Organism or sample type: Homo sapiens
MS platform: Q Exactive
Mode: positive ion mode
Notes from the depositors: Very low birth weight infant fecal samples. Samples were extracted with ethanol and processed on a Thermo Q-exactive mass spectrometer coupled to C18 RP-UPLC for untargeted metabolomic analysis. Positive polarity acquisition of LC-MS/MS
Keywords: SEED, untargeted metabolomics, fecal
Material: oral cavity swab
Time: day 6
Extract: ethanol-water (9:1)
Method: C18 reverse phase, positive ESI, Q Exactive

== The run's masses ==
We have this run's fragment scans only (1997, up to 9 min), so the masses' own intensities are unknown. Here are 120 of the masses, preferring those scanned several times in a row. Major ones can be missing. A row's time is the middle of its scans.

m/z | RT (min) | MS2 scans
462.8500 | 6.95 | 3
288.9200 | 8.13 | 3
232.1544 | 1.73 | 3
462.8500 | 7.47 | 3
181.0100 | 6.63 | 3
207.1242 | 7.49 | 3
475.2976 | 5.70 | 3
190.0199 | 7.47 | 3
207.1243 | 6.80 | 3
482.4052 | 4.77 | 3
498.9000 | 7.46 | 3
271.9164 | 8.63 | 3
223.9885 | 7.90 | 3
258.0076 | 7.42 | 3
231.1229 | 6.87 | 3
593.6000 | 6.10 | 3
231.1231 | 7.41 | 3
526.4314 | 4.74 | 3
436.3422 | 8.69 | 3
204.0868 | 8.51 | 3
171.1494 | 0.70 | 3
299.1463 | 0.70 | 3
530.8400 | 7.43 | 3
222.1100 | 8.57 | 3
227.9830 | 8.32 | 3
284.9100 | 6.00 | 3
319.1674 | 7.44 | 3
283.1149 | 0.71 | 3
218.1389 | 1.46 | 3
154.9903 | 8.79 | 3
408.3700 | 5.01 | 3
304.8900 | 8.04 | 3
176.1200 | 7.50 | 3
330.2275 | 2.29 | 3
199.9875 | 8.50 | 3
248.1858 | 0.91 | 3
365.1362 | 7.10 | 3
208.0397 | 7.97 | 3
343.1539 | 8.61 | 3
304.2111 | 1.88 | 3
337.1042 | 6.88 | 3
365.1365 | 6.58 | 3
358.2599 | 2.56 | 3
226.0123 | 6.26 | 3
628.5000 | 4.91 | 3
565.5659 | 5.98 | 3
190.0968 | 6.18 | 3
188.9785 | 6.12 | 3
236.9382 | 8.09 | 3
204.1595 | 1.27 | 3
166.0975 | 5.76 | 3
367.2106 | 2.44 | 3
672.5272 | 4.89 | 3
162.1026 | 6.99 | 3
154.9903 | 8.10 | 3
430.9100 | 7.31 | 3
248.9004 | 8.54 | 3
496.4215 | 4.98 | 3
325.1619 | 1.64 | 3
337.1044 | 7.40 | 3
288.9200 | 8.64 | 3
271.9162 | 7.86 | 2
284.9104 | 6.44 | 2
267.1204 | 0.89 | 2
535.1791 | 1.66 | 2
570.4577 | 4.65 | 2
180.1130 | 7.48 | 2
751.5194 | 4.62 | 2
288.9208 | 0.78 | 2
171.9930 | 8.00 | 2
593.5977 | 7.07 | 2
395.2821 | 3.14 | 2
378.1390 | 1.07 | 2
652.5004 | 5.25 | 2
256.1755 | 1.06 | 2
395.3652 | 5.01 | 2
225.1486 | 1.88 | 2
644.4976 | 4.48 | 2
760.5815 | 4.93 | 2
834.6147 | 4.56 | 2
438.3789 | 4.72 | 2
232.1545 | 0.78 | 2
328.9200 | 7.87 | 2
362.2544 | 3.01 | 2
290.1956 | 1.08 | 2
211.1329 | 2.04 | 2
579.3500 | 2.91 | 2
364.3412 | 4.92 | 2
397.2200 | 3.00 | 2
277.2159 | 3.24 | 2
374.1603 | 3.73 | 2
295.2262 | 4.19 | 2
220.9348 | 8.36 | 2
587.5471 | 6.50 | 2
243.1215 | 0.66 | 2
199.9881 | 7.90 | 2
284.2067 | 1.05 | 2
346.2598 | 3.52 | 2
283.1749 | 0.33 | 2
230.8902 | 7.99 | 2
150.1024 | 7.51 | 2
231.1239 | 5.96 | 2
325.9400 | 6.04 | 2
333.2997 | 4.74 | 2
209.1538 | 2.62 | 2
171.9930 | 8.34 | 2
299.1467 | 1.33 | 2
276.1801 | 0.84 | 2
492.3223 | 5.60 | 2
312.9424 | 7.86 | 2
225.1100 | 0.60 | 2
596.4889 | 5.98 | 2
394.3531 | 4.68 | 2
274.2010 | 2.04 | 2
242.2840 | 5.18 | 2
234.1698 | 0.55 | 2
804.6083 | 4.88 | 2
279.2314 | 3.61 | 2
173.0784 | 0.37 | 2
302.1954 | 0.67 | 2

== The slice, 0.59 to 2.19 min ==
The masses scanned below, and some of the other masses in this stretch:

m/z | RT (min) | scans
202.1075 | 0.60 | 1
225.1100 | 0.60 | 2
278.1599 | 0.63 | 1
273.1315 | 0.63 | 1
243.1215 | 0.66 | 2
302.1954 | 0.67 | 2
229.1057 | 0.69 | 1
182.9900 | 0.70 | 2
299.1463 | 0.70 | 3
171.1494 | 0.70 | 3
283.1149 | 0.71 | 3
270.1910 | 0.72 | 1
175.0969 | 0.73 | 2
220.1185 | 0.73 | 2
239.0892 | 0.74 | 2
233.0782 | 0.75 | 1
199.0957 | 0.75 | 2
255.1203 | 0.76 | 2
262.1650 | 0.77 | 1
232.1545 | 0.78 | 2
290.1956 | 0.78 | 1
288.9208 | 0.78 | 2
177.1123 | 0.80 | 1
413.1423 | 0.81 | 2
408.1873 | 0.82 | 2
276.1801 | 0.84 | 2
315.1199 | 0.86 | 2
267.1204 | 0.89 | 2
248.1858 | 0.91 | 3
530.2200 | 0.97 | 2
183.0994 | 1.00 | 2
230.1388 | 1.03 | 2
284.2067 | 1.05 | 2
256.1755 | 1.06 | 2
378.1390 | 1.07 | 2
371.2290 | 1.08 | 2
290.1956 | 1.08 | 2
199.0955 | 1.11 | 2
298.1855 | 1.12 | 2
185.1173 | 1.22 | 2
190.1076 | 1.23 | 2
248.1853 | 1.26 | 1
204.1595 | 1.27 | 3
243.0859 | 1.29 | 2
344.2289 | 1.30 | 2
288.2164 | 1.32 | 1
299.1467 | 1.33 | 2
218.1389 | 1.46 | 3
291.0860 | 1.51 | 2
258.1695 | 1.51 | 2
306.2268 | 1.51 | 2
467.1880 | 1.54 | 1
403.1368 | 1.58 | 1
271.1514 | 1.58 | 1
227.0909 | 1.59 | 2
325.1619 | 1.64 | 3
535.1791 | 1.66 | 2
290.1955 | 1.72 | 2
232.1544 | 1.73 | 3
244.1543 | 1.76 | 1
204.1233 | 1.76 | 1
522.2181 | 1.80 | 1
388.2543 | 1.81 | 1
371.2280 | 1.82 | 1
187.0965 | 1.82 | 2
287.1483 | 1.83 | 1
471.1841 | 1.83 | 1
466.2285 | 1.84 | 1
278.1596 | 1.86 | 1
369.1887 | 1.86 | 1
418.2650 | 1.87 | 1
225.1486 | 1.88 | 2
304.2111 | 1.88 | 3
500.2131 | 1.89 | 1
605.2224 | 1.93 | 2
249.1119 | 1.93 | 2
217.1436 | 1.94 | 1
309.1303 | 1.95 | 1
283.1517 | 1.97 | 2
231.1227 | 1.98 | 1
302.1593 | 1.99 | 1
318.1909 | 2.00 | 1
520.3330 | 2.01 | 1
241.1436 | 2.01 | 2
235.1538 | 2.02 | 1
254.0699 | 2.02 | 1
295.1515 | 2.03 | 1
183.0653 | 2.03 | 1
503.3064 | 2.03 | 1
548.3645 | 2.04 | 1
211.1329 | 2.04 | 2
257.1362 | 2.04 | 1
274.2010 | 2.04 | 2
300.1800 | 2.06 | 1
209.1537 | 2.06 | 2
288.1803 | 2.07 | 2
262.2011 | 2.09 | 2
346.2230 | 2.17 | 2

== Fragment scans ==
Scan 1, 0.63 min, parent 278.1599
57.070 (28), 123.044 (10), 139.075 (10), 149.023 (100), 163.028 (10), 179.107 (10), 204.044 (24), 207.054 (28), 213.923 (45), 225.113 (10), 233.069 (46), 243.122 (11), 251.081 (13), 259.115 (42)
Tentative composition C12H24NO6+. Much of the strong signal is not assigned to this ion.

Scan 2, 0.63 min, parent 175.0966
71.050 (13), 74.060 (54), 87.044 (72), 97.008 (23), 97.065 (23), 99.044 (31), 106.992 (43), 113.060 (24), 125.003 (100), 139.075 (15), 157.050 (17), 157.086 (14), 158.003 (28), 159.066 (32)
C8H15O4+; most likely C8H14O4 as [M+H]+. No structure assigned. Confidence 0.88.
Peaks:
- 71.050 = C4H7O+
- 87.044 = C4H7O2+
- 97.065 = C6H9O+
- 99.044 = C5H7O2+
- 113.060 = C6H9O2+
- 139.075 = C8H11O2+
- 157.086 = C8H13O3+
- 159.066 = C7H11O4+

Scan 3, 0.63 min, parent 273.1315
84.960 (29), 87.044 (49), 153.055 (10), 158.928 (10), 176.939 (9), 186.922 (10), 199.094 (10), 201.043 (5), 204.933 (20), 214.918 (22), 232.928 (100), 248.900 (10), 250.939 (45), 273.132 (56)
Tentative composition C11H22NaO6+. Much of the strong signal is not assigned to this ion.

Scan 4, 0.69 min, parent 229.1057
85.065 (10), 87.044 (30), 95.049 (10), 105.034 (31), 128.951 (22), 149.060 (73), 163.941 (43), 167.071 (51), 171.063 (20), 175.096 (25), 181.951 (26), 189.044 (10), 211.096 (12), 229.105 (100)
Tentative composition C9H18NaO5+. A better scan would help confirm this.

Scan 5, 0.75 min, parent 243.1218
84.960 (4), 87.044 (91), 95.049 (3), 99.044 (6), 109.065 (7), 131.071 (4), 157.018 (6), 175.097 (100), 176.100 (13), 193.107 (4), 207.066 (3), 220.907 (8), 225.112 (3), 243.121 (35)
Tentative composition C12H19O5+. A better scan would help confirm this. Confidence 0.86.
Peaks:
- 87.044 = C4H7O2+
- 99.044 = C5H7O2+
- 109.065 = C7H9O+
- 175.097 = C8H15O4+
- 193.107 = C8H17O5+
- 243.121 = precursor

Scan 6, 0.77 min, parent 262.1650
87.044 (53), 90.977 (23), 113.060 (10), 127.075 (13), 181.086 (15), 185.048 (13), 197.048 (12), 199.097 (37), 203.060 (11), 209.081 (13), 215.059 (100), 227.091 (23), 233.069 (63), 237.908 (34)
Ion formula C12H24NO5+; adduct and structure open. A better scan would help confirm this.

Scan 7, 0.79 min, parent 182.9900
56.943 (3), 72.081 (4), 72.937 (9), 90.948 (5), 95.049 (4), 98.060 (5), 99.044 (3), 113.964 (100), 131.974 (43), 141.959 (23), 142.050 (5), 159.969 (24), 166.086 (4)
Reads as inorganic or metal-containing ion. A better scan would help confirm this. Confidence 0.78.

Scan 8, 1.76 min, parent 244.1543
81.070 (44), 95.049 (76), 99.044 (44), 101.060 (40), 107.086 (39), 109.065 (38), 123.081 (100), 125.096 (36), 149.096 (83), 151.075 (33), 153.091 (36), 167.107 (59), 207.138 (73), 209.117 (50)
Ion formula C12H22NO4+; adduct and structure open. Confidence 0.99.
Peaks:
- 81.070 = C6H9+
- 95.049 = C6H7O+
- 99.044 = C5H7O2+
- 101.060 = C5H9O2+
- 107.086 = C8H11+
- 109.065 = C7H9O+
- 123.081 = C8H11O+
- 125.096 = C8H13O+
- 149.096 = C10H13O+
- 151.075 = C9H11O2+
- 153.091 = C9H13O2+
- 167.107 = C10H15O2+
- 209.117 = C12H17O3+

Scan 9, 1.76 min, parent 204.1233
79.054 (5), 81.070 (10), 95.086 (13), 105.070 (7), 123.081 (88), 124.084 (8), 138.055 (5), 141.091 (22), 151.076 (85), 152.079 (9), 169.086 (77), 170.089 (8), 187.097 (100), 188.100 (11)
Ion formula C9H18NO4+; adduct and structure open. Confidence 1.00.
Peaks:
- 79.054 = C6H7+
- 81.070 = C6H9+
- 95.086 = C7H11+
- 105.070 = C8H9+
- 123.081 = C8H11O+
- 141.091 = C8H13O2+
- 151.076 = C9H11O2+
- 169.086 = C9H13O3+
- 187.097 = C9H15O4+

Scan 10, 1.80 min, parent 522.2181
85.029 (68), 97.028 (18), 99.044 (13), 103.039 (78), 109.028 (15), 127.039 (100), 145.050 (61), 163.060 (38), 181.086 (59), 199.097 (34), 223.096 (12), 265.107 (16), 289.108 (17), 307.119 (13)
C22H36NO13+; most likely C22H32O13 as [M+NH4]+. No structure assigned. Confidence 0.99.
Peaks:
- 85.029 = C4H5O2+
- 97.028 = C5H5O2+
- 99.044 = C5H7O2+
- 103.039 = C4H7O3+
- 109.028 = C6H5O2+
- 127.039 = C6H7O3+
- 145.050 = C6H9O4+
- 163.060 = C6H11O5+
- 181.086 = C10H13O3+
- 199.097 = C10H15O4+
- 223.096 = C12H15O4+
- 265.107 = C14H17O5+

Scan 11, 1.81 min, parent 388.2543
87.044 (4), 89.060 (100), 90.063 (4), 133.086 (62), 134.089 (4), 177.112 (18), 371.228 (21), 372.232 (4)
C16H34O9, seen as [M+NH4]+; assigned to Octaethylene glycol, OCCOCCOCCOCCOCCOCCOCCOCCO. Confidence 0.90. Likely class: Organooxygen compounds.
Peaks:
- 87.044 = C4H7O2+
- 89.060 = C4H9O2+ from *CCOCCO
- 133.086 = C6H13O3+ from *CCOCCOCCO
- 177.112 = C8H17O4+ from *CCOCCOCCOCCO
- 371.228 = C16H35O9+
Candidates for C16H34O9 [M+NH4]+, with the chance of each:
- Octaethylene glycol, OCCOCCOCCOCCOCCOCCOCCOCCO (0.90)
- other (0.10)

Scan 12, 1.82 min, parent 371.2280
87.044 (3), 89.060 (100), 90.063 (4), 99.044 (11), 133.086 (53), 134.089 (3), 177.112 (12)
Appears at about the same time as scan 11, and the two masses fit one molecule, C16H34O9, as [M+NH4]+ there and [M+H]+ here. C16H34O9, seen as [M+H]+; assigned to Octaethylene glycol, OCCOCCOCCOCCOCCOCCOCCOCCO. Confidence 0.91. Likely class: Organooxygen compounds.
Peaks:
- 89.060 = C4H9O2+ from *CCOCCO
- 99.044 = C5H7O2+
- 133.086 = C6H13O3+ from *CCOCCOCCO
- 177.112 = C8H17O4+ from *CCOCCOCCOCCO
Candidates for C16H34O9 [M+H]+, with the chance of each:
- Octaethylene glycol, OCCOCCOCCOCCOCCOCCOCCOCCO (0.91)
- other (0.09)

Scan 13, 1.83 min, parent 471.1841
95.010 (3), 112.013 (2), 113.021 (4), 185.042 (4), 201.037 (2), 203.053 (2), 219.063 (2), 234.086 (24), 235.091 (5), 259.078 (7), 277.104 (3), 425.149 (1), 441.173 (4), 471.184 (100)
C20H32NaO11+; most likely C20H32O11 as [M+Na]+. No structure assigned. Confidence 1.00. Likely class: Benzene and substituted derivatives.
Peaks:
- 95.010 = C3H4NaO2+
- 113.021 = C3H6NaO3+
- 185.042 = C6H10NaO5+
- 201.037 = C6H10NaO6+
- 203.053 = C6H12NaO6+
- 219.063 = C10H12NaO4+
- 234.086 = C11H15NaO4+•
- 259.078 = C9H16NaO7+
- 277.104 = C13H18NaO5+
- 441.173 = C19H30NaO10+
- 471.184 = precursor
Candidates for C20H32O11 [M+Na]+, with the chance of each:
- COc1cc(CCCO)cc(OC)c1OC(CO)COC1OC(CO)C(O)C(O)C1O (in silico) (0.19)
- COc1cc(OC(CO)COC2OC(CO)C(O)C(O)C2O)c(OC)cc1CCCO (0.13)
- other (0.68)

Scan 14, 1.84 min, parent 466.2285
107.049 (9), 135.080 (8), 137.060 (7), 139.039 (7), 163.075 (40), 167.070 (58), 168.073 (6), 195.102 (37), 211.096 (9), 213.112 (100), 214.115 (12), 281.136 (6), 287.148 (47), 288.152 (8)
Elutes with scan 13, and the two masses fit one molecule, C20H32O11, as [M+Na]+ there and [M+NH4]+ here. The ion is then C20H36NO11+.
Peaks:
- 107.049 = C7H7O+
- 135.080 = C9H11O+
- 137.060 = C8H9O2+
- 139.039 = C7H7O3+
- 163.075 = C10H11O2+
- 167.070 = C9H11O3+
- 195.102 = C11H15O3+
- 211.096 = C11H15O4+
- 213.112 = C11H17O4+
- 287.148 = C14H23O6+
Candidates for C20H32O11 [M+NH4]+, with the chance of each:
- COc1cc(CCCO)cc(OC)c1OC(CO)COC1OC(CO)C(O)C(O)C1O (in silico) (0.14)
- COc1cc(OC(CO)COC2OC(CO)C(O)C(O)C2O)c(OC)cc1CCCO (0.06)
- other (0.80)

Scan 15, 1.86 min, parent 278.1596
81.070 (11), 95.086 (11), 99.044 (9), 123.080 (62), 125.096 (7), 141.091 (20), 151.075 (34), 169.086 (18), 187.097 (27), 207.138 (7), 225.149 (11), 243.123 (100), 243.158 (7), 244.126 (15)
C12H24NO6+; most likely C12H20O6 as [M+NH4]+. No structure assigned. Confidence 0.96.
Peaks:
- 81.070 = C6H9+
- 95.086 = C7H11+
- 99.044 = C5H7O2+
- 123.080 = C8H11O+
- 125.096 = C8H13O+
- 141.091 = C8H13O2+
- 151.075 = C9H11O2+
- 169.086 = C9H13O3+
- 187.097 = C9H15O4+
- 243.123 = C12H19O5+

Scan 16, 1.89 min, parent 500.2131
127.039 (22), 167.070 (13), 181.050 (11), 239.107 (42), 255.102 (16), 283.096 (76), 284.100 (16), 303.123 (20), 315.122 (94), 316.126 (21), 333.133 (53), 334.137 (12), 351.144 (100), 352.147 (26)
C23H34NO11+; most likely C23H30O11 as [M+NH4]+. No structure assigned. Confidence 0.93.
Peaks:
- 127.039 = C6H7O3+
- 167.070 = C9H11O3+
- 181.050 = C9H9O4+
- 239.107 = C16H15O2+
- 255.102 = C16H15O3+
- 303.123 = C17H19O5+
- 333.133 = C18H21O6+
- 351.144 = C18H23O7+

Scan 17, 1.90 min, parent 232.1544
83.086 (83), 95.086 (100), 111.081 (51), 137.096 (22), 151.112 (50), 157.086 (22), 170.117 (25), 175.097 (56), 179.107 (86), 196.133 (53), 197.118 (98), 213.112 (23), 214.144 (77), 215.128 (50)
Ion formula C11H22NO4+; adduct and structure open. Confidence 1.00.
Peaks:
- 83.086 = C6H11+
- 95.086 = C7H11+
- 111.081 = C7H11O+
- 137.096 = C9H13O+
- 151.112 = C10H15O+
- 157.086 = C8H13O3+
- 170.117 = C9H16NO2+
- 175.097 = C8H15O4+
- 179.107 = C11H15O2+
- 196.133 = C11H18NO2+
- 197.118 = C11H17O3+
- 214.144 = C11H20NO3+
- 215.128 = C11H19O4+

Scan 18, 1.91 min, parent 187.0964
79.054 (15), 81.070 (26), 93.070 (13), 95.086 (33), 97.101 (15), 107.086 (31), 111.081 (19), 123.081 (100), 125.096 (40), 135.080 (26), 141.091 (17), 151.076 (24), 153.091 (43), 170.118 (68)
Ion formula C9H15O4+; adduct and structure open. Confidence 0.99.
Peaks:
- 79.054 = C6H7+
- 81.070 = C6H9+
- 93.070 = C7H9+
- 95.086 = C7H11+
- 97.101 = C7H13+
- 107.086 = C8H11+
- 111.081 = C7H11O+
- 123.081 = C8H11O+
- 125.096 = C8H13O+
- 141.091 = C8H13O2+
- 151.076 = C9H11O2+

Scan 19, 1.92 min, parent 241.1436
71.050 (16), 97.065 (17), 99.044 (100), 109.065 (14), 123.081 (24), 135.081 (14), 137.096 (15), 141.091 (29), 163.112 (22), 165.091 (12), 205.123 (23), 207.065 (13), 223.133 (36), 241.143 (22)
Ion formula C13H21O4+; adduct and structure open. Confidence 0.99.
Peaks:
- 71.050 = C4H7O+
- 97.065 = C6H9O+
- 99.044 = C5H7O2+
- 109.065 = C7H9O+
- 123.081 = C8H11O+
- 135.081 = C9H11O+
- 137.096 = C9H13O+
- 141.091 = C8H13O2+
- 163.112 = C11H15O+
- 165.091 = C10H13O2+
- 205.123 = C13H17O2+
- 223.133 = C13H19O3+
- 241.143 = precursor

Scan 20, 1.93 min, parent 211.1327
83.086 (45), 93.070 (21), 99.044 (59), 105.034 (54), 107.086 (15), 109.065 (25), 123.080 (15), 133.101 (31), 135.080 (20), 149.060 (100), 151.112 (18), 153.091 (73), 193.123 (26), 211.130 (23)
Ion formula C12H19O3+; adduct and structure open. Confidence 1.00.
Peaks:
- 83.086 = C6H11+
- 93.070 = C7H9+
- 99.044 = C5H7O2+
- 105.034 = C7H5O+
- 107.086 = C8H11+
- 109.065 = C7H9O+
- 123.080 = C8H11O+
- 133.101 = C10H13+
- 135.080 = C9H11O+
- 149.060 = C9H9O2+
- 151.112 = C10H15O+
- 153.091 = C9H13O2+
- 193.123 = C12H17O2+

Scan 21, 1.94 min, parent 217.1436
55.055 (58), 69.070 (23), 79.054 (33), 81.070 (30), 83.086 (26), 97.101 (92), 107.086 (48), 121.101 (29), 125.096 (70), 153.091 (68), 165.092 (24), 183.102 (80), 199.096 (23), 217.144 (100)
Ion formula C11H21O4+; adduct and structure open. Confidence 1.00.
Peaks:
- 55.055 = C4H7+
- 69.070 = C5H9+
- 79.054 = C6H7+
- 81.070 = C6H9+
- 83.086 = C6H11+
- 97.101 = C7H13+
- 107.086 = C8H11+
- 121.101 = C9H13+
- 125.096 = C8H13O+
- 153.091 = C9H13O2+
- 165.092 = C10H13O2+
- 183.102 = C10H15O3+
- 217.144 = precursor

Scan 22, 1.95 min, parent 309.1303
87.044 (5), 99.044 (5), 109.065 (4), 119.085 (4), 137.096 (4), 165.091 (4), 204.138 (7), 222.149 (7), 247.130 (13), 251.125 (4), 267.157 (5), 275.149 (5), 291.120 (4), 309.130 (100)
C14H22NaO6+; most likely C14H22O6 as [M+Na]+. No structure assigned. Confidence 0.96.
Peaks:
- 87.044 = C4H7O2+
- 99.044 = C5H7O2+
- 109.065 = C7H9O+
- 119.085 = C9H11+
- 137.096 = C9H13O+
- 165.091 = C10H13O2+
- 247.130 = C13H20NaO3+
- 251.125 = C12H20NaO4+
- 291.120 = C14H20NaO5+
- 309.130 = precursor

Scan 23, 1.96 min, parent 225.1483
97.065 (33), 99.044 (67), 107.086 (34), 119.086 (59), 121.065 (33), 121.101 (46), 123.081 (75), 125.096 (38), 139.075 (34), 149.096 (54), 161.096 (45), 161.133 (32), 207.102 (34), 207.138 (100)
Ion formula C13H21O3+; adduct and structure open. Confidence 1.00.
Peaks:
- 97.065 = C6H9O+
- 99.044 = C5H7O2+
- 107.086 = C8H11+
- 119.086 = C9H11+
- 121.065 = C8H9O+
- 121.101 = C9H13+
- 123.081 = C8H11O+
- 125.096 = C8H13O+
- 139.075 = C8H11O2+
- 149.096 = C10H13O+
- 161.096 = C11H13O+
- 161.133 = C12H17+
- 207.138 = C13H19O2+

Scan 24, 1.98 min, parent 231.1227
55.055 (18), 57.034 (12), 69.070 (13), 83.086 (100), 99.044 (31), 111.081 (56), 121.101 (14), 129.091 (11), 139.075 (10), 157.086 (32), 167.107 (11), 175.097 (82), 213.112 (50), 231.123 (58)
C11H19O5+; most likely C11H18O5 as [M+H]+. No structure assigned. Confidence 0.89.
Peaks:
- 55.055 = C4H7+
- 57.034 = C3H5O+
- 69.070 = C5H9+
- 83.086 = C6H11+
- 99.044 = C5H7O2+
- 111.081 = C7H11O+
- 121.101 = C9H13+
- 129.091 = C7H13O2+
- 139.075 = C8H11O2+
- 157.086 = C8H13O3+
- 167.107 = C10H15O2+
- 175.097 = C8H15O4+
- 213.112 = C11H17O4+
- 231.123 = precursor
Candidates for C11H18O5 [M+H]+, with the chance of each:
- 8-(oxiran-2-ylmethoxy)-8-oxooctanoic acid, O=C(O)CCCCCCC(=O)OCC1CO1 (0.28)
- other (0.72)

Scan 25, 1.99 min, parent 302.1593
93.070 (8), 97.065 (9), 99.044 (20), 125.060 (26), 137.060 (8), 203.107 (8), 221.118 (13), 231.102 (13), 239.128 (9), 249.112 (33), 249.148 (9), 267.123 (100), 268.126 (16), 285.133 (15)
C14H24NO6+; most likely C14H20O6 as [M+NH4]+. No structure assigned. Confidence 0.99.
Peaks:
- 93.070 = C7H9+
- 97.065 = C6H9O+
- 99.044 = C5H7O2+
- 125.060 = C7H9O2+
- 137.060 = C8H9O2+
- 203.107 = C13H15O2+
- 221.118 = C13H17O3+
- 231.102 = C14H15O3+
- 239.128 = C13H19O4+
- 249.112 = C14H17O4+
- 267.123 = C14H19O5+
- 285.133 = C14H21O6+

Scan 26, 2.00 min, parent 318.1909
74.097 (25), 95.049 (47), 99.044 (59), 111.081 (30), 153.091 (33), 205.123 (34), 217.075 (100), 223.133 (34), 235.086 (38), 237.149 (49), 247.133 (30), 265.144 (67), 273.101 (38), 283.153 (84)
Ion formula C15H28NO6+; adduct and structure open. Confidence 1.00.
Peaks:
- 95.049 = C6H7O+
- 99.044 = C5H7O2+
- 111.081 = C7H11O+
- 153.091 = C9H13O2+
- 205.123 = C13H17O2+
- 223.133 = C13H19O3+
- 237.149 = C14H21O3+
- 247.133 = C15H19O3+
- 265.144 = C15H21O4+
- 283.153 = C15H23O5+

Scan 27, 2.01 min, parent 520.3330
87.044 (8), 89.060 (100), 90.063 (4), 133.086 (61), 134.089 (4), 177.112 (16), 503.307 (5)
undecaethylene glycol, C22H46O12, [M+NH4]+, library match (level 2). SMILES OCCOCCOCCOCCOCCOCCOCCOCCOCCOCCOCCO. (Organic oxygen compounds > Organooxygen compounds).
Peaks:
- 87.044 = C4H7O2+
- 89.060 = C4H9O2+ from *CCOCCO
- 133.086 = C6H13O3+ from *CCOCCOCCO
- 177.112 = C8H17O4+ from *CCOCCOCCOCCO
- 503.307 = C22H47O12+

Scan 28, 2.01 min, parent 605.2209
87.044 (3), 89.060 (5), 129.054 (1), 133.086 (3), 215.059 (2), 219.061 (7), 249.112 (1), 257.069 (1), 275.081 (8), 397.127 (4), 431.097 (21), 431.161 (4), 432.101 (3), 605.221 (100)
Likely Lyoniresinol 9'-glucoside, COc1cc(C2c3c(cc(OC)c(O)c3OC)CC(CO)C2COC2OC(CO)C(O)C(O)C2O)cc(OC)c1O or a close isomer (C28H38O13, [M+Na]+). Confidence 0.77.
Peaks:
- 87.044 = C4H7O2+
- 89.060 = C4H9O2+
- 129.054 = C6H9O3+
- 133.086 = C6H13O3+
- 249.112 = C14H17O4+
- 397.127 = C20H22NaO7+
- 431.097 = C19H20NaO10+
- 605.221 = precursor
Candidates for C28H38O13 [M+Na]+, with the chance of each:
- Lyoniresinol 9'-glucoside, COc1cc(C2c3c(cc(OC)c(O)c3OC)CC(CO)C2COC2OC(CO)C(O)C(O)C2O)cc(OC)c1O (0.48)
- Lyoniresinol 9-glucoside, COc1cc(C2c3c(cc(OC)c(O)c3OC)CC(COC3OC(CO)C(O)C(O)C3O)C2CO)cc(OC)c1O (0.04)
- other (0.48)

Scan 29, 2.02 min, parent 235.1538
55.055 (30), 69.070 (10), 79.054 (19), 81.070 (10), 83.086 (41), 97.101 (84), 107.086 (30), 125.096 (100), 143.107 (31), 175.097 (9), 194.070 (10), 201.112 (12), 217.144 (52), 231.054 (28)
A weak lead: MG 8:0;O, C11H22O5, [M+H]+. Confidence 0.75.
Peaks:
- 55.055 = C4H7+
- 69.070 = C5H9+
- 79.054 = C6H7+
- 81.070 = C6H9+
- 83.086 = C6H11+
- 97.101 = C7H13+
- 107.086 = C8H11+
- 125.096 = C8H13O+
- 143.107 = C8H15O2+
- 175.097 = C8H15O4+
- 201.112 = C10H17O4+
- 217.144 = C11H21O4+

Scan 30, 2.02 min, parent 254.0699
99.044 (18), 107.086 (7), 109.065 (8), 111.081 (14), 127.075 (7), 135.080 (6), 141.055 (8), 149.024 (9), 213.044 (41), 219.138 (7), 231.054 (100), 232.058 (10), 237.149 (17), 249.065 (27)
Reads as metal adduct ion. Confidence 0.54.

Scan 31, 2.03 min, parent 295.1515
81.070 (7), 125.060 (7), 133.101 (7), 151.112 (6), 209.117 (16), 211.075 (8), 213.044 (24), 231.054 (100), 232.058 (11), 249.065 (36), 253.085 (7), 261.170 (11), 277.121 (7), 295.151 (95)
Tentative composition C14H24NaO5+. A better scan would help confirm this. Much of the strong signal is not assigned to this ion.

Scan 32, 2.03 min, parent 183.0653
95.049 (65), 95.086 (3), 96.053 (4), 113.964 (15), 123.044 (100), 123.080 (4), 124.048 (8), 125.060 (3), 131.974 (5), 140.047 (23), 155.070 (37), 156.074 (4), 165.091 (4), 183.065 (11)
C9H11O4+; most likely C9H10O4 as [M+H]+. No structure assigned. Confidence 0.96.
Peaks:
- 95.049 = C6H7O+
- 123.044 = C7H7O2+
- 140.047 = C7H8O3+•
- 155.070 = C8H11O3+
- 183.065 = precursor
Candidates for C9H10O4 [M+H]+, with the chance of each:
- Syringaldehyde, COc1cc(C=O)cc(OC)c1O (0.29)
- 5-hydroxy-2,4-dimethoxybenzaldehyde, COc1cc(OC)c(C=O)cc1O (0.03)
- 4-hydroxy-2,5-dimethoxybenzaldehyde, COc1cc(C=O)c(OC)cc1O (0.03)
- other (0.65)

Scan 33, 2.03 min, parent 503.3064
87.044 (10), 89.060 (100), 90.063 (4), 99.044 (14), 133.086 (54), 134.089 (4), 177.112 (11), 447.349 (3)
Elutes with scan 27, and the two masses fit one molecule, C22H46O12, as [M+NH4]+ there and [M+H]+ here. Putatively undecaethylene glycol (C22H46O12, [M+H]+): OCCOCCOCCOCCOCCOCCOCCOCCOCCOCCOCCO. (Organic oxygen compounds > Organooxygen compounds).
Peaks:
- 87.044 = C4H7O2+
- 89.060 = C4H9O2+ from *CCOCCO
- 133.086 = C6H13O3+ from *CCOCCOCCO
- 177.112 = C8H17O4+ from *CCOCCOCCOCCO

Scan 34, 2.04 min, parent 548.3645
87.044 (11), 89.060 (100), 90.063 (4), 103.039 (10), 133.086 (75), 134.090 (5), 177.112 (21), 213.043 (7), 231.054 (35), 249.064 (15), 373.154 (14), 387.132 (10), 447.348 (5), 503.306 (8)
C24H54NO12+; most likely C24H50O12 as [M+NH4]+. No structure assigned. Confidence 0.94. Likely class: Organooxygen compounds.
Peaks:
- 87.044 = C4H7O2+
- 89.060 = C4H9O2+
- 103.039 = C4H7O3+
- 133.086 = C6H13O3+
- 177.112 = C8H17O4+
- 503.306 = C22H47O12+

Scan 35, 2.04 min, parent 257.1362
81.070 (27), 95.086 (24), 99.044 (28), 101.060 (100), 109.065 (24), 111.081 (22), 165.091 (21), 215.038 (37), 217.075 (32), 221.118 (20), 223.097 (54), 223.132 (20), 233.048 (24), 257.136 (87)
Comes out with scan 29, and together they fit one molecule, C11H22O5, as [M+H]+ there and [M+Na]+ here. A weak lead: MG 8:0;O, C11H22O5, [M+Na]+. This ion alone may not settle the call. Confidence 0.71.
Peaks:
- 81.070 = C6H9+
- 95.086 = C7H11+
- 99.044 = C5H7O2+
- 101.060 = C5H9O2+
- 109.065 = C7H9O+
- 111.081 = C7H11O+
- 165.091 = C10H13O2+
- 257.136 = precursor

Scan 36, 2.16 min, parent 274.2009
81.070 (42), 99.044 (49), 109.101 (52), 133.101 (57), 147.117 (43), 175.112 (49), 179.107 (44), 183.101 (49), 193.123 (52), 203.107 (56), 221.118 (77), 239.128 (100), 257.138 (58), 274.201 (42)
Tentative composition C14H28NO4+. Confidence 0.77.
Peaks:
- 81.070 = C6H9+
- 99.044 = C5H7O2+
- 109.101 = C8H13+
- 133.101 = C10H13+
- 147.117 = C11H15+
- 175.112 = C12H15O+
- 179.107 = C11H15O2+
- 193.123 = C12H17O2+
- 274.201 = precursor

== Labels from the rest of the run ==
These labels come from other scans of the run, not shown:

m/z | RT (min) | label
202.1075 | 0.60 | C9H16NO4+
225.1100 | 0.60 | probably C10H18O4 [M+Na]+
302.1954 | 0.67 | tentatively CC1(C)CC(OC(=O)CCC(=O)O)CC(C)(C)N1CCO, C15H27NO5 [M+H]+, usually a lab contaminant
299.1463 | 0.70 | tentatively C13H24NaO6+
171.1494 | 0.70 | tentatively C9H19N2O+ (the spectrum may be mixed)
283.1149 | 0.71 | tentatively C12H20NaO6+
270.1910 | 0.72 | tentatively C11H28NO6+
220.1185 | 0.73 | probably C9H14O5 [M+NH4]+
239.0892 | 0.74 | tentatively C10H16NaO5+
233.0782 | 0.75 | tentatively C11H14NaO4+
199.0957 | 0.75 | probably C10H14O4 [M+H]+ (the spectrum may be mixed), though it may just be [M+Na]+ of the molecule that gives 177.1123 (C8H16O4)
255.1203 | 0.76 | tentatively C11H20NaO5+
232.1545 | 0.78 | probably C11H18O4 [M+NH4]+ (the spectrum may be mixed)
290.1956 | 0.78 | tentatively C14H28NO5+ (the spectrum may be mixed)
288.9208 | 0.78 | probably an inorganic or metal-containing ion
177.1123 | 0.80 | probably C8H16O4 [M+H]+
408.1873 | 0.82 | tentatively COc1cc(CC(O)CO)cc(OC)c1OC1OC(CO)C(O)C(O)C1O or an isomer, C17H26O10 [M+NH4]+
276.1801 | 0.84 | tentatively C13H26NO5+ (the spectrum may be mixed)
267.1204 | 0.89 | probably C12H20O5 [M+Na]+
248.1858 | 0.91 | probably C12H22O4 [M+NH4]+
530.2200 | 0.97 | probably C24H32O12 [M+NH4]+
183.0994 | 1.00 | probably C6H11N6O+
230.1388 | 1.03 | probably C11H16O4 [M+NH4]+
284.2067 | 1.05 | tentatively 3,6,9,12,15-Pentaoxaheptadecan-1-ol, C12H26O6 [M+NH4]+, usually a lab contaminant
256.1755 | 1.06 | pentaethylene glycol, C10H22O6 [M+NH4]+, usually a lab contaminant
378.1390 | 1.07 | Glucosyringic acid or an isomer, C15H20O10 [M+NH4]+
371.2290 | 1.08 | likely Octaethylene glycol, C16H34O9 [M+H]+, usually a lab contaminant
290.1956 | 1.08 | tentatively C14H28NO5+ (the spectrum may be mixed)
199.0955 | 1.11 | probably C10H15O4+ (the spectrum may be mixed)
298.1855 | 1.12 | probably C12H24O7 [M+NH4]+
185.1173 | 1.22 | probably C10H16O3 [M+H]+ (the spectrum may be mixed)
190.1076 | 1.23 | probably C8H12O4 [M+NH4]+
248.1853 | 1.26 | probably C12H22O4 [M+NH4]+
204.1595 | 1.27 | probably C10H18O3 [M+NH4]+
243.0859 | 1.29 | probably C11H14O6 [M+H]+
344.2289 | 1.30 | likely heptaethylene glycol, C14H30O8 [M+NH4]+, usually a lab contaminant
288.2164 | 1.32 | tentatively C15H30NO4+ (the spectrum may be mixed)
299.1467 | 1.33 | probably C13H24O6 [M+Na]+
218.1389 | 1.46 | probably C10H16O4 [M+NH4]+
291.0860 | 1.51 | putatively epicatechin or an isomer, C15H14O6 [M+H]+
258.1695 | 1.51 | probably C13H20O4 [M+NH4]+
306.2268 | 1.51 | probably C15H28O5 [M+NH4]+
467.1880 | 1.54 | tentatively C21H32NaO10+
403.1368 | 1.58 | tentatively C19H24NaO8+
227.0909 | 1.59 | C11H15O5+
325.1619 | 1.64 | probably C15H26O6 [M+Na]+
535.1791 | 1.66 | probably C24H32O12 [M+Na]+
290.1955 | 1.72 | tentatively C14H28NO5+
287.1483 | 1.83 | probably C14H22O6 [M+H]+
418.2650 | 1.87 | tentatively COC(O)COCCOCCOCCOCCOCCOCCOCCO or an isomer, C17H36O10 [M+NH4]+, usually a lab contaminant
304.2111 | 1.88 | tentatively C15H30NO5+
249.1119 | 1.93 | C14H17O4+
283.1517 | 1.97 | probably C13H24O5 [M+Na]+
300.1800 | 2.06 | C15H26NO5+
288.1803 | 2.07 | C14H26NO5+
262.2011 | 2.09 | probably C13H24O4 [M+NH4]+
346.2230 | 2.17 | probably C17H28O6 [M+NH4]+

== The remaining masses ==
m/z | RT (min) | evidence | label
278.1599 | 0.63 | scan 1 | tentatively C12H24NO6+ (the spectrum may be mixed)
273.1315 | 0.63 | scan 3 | tentatively C11H22NaO6+ (the spectrum may be mixed)
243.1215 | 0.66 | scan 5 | tentatively C12H19O5+
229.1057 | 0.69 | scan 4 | tentatively C9H18NaO5+
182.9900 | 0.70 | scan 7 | probably an inorganic or metal-containing ion
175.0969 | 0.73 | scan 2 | probably C8H14O4 [M+H]+
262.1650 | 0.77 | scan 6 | probably C12H24NO5+
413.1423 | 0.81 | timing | probably [M+Na]+ of the molecule that gives 408.1873 (tentatively COc1cc(CC(O)CO)cc(OC)c1OC1OC(CO)C(O)C(O)C1O or an isomer)
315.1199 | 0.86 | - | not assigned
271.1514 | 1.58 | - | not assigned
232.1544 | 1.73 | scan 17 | C11H22NO4+
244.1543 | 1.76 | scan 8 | C12H22NO4+
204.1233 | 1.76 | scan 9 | C9H18NO4+
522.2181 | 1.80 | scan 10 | probably C22H32O13 [M+NH4]+
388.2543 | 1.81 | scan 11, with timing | probably [M+NH4]+ of the molecule that gives 371.2280 (Octaethylene glycol), usually a lab contaminant
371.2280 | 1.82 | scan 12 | Octaethylene glycol, C16H34O9 [M+H]+, usually a lab contaminant
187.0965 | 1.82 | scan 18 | C9H15O4+
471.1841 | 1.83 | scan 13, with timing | probably [M+Na]+ of the molecule that gives 466.2285 (C20H32O11)
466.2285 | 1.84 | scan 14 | probably C20H32O11 [M+NH4]+
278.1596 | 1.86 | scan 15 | probably C12H20O6 [M+NH4]+
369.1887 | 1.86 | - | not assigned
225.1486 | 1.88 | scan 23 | C13H21O3+
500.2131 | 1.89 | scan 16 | probably C23H30O11 [M+NH4]+
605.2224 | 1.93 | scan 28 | likely Lyoniresinol 9'-glucoside or an isomer, C28H38O13 [M+Na]+
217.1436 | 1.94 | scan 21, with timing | probably [M+H-H2O]+ of the molecule that gives 235.1538 (tentatively MG 8:0;O)
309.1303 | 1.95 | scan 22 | probably C14H22O6 [M+Na]+
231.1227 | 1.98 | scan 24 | probably C11H18O5 [M+H]+
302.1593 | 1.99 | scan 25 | probably C14H20O6 [M+NH4]+
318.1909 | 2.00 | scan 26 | C15H28NO6+
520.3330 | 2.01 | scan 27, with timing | probably [M+NH4]+ of the molecule that gives 503.3064 (putatively undecaethylene glycol), usually a lab contaminant
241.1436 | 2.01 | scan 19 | C13H21O4+
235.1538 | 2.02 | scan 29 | tentatively MG 8:0;O, C11H22O5 [M+H]+
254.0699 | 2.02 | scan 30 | probably a metal adduct ion
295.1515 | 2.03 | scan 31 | tentatively C14H24NaO5+ (the spectrum may be mixed)
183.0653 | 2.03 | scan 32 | probably C9H10O4 [M+H]+
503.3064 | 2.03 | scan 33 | putatively undecaethylene glycol, C22H46O12 [M+H]+, usually a lab contaminant
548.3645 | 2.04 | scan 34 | probably C24H50O12 [M+NH4]+, in a PEG-type series, so probably a contaminant
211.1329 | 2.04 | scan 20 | C12H19O3+
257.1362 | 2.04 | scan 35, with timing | probably [M+Na]+ of the molecule that gives 235.1538 (tentatively MG 8:0;O)
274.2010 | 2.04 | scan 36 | tentatively C14H28NO4+
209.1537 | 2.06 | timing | probably [M+H-2H2O]+ of the molecule that gives 262.2011 (C13H24O4)

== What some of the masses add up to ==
- At 0.82 min, 2 masses probably come from one molecule, tentatively COc1cc(CC(O)CO)cc(OC)c1OC1OC(CO)C(O)C(O)C1O or an isomer (C17H26O10): 408.1873 [M+NH4]+ and 413.1423 [M+Na]+.
- At 1.82 min, 2 masses probably come from one molecule, Octaethylene glycol (C16H34O9), usually a lab contaminant: 371.2280 [M+H]+ and 388.2543 [M+NH4]+.
- At 1.84 min, 2 masses probably come from one molecule, C20H32O11: 466.2285 [M+NH4]+ and 471.1841 [M+Na]+.
- At 2.02 min, 3 masses probably come from one molecule, tentatively MG 8:0;O (C11H22O5): 235.1538 [M+H]+, 257.1362 [M+Na]+ and 217.1436 [M+H-H2O]+.
- At 2.03 min, 2 masses probably come from one molecule, putatively undecaethylene glycol (C22H46O12), usually a lab contaminant: 503.3064 [M+H]+ and 520.3330 [M+NH4]+.
- At 2.09 min, 2 masses probably come from one molecule, C13H24O4: 262.2011 [M+NH4]+ and 209.1537 [M+H-2H2O]+.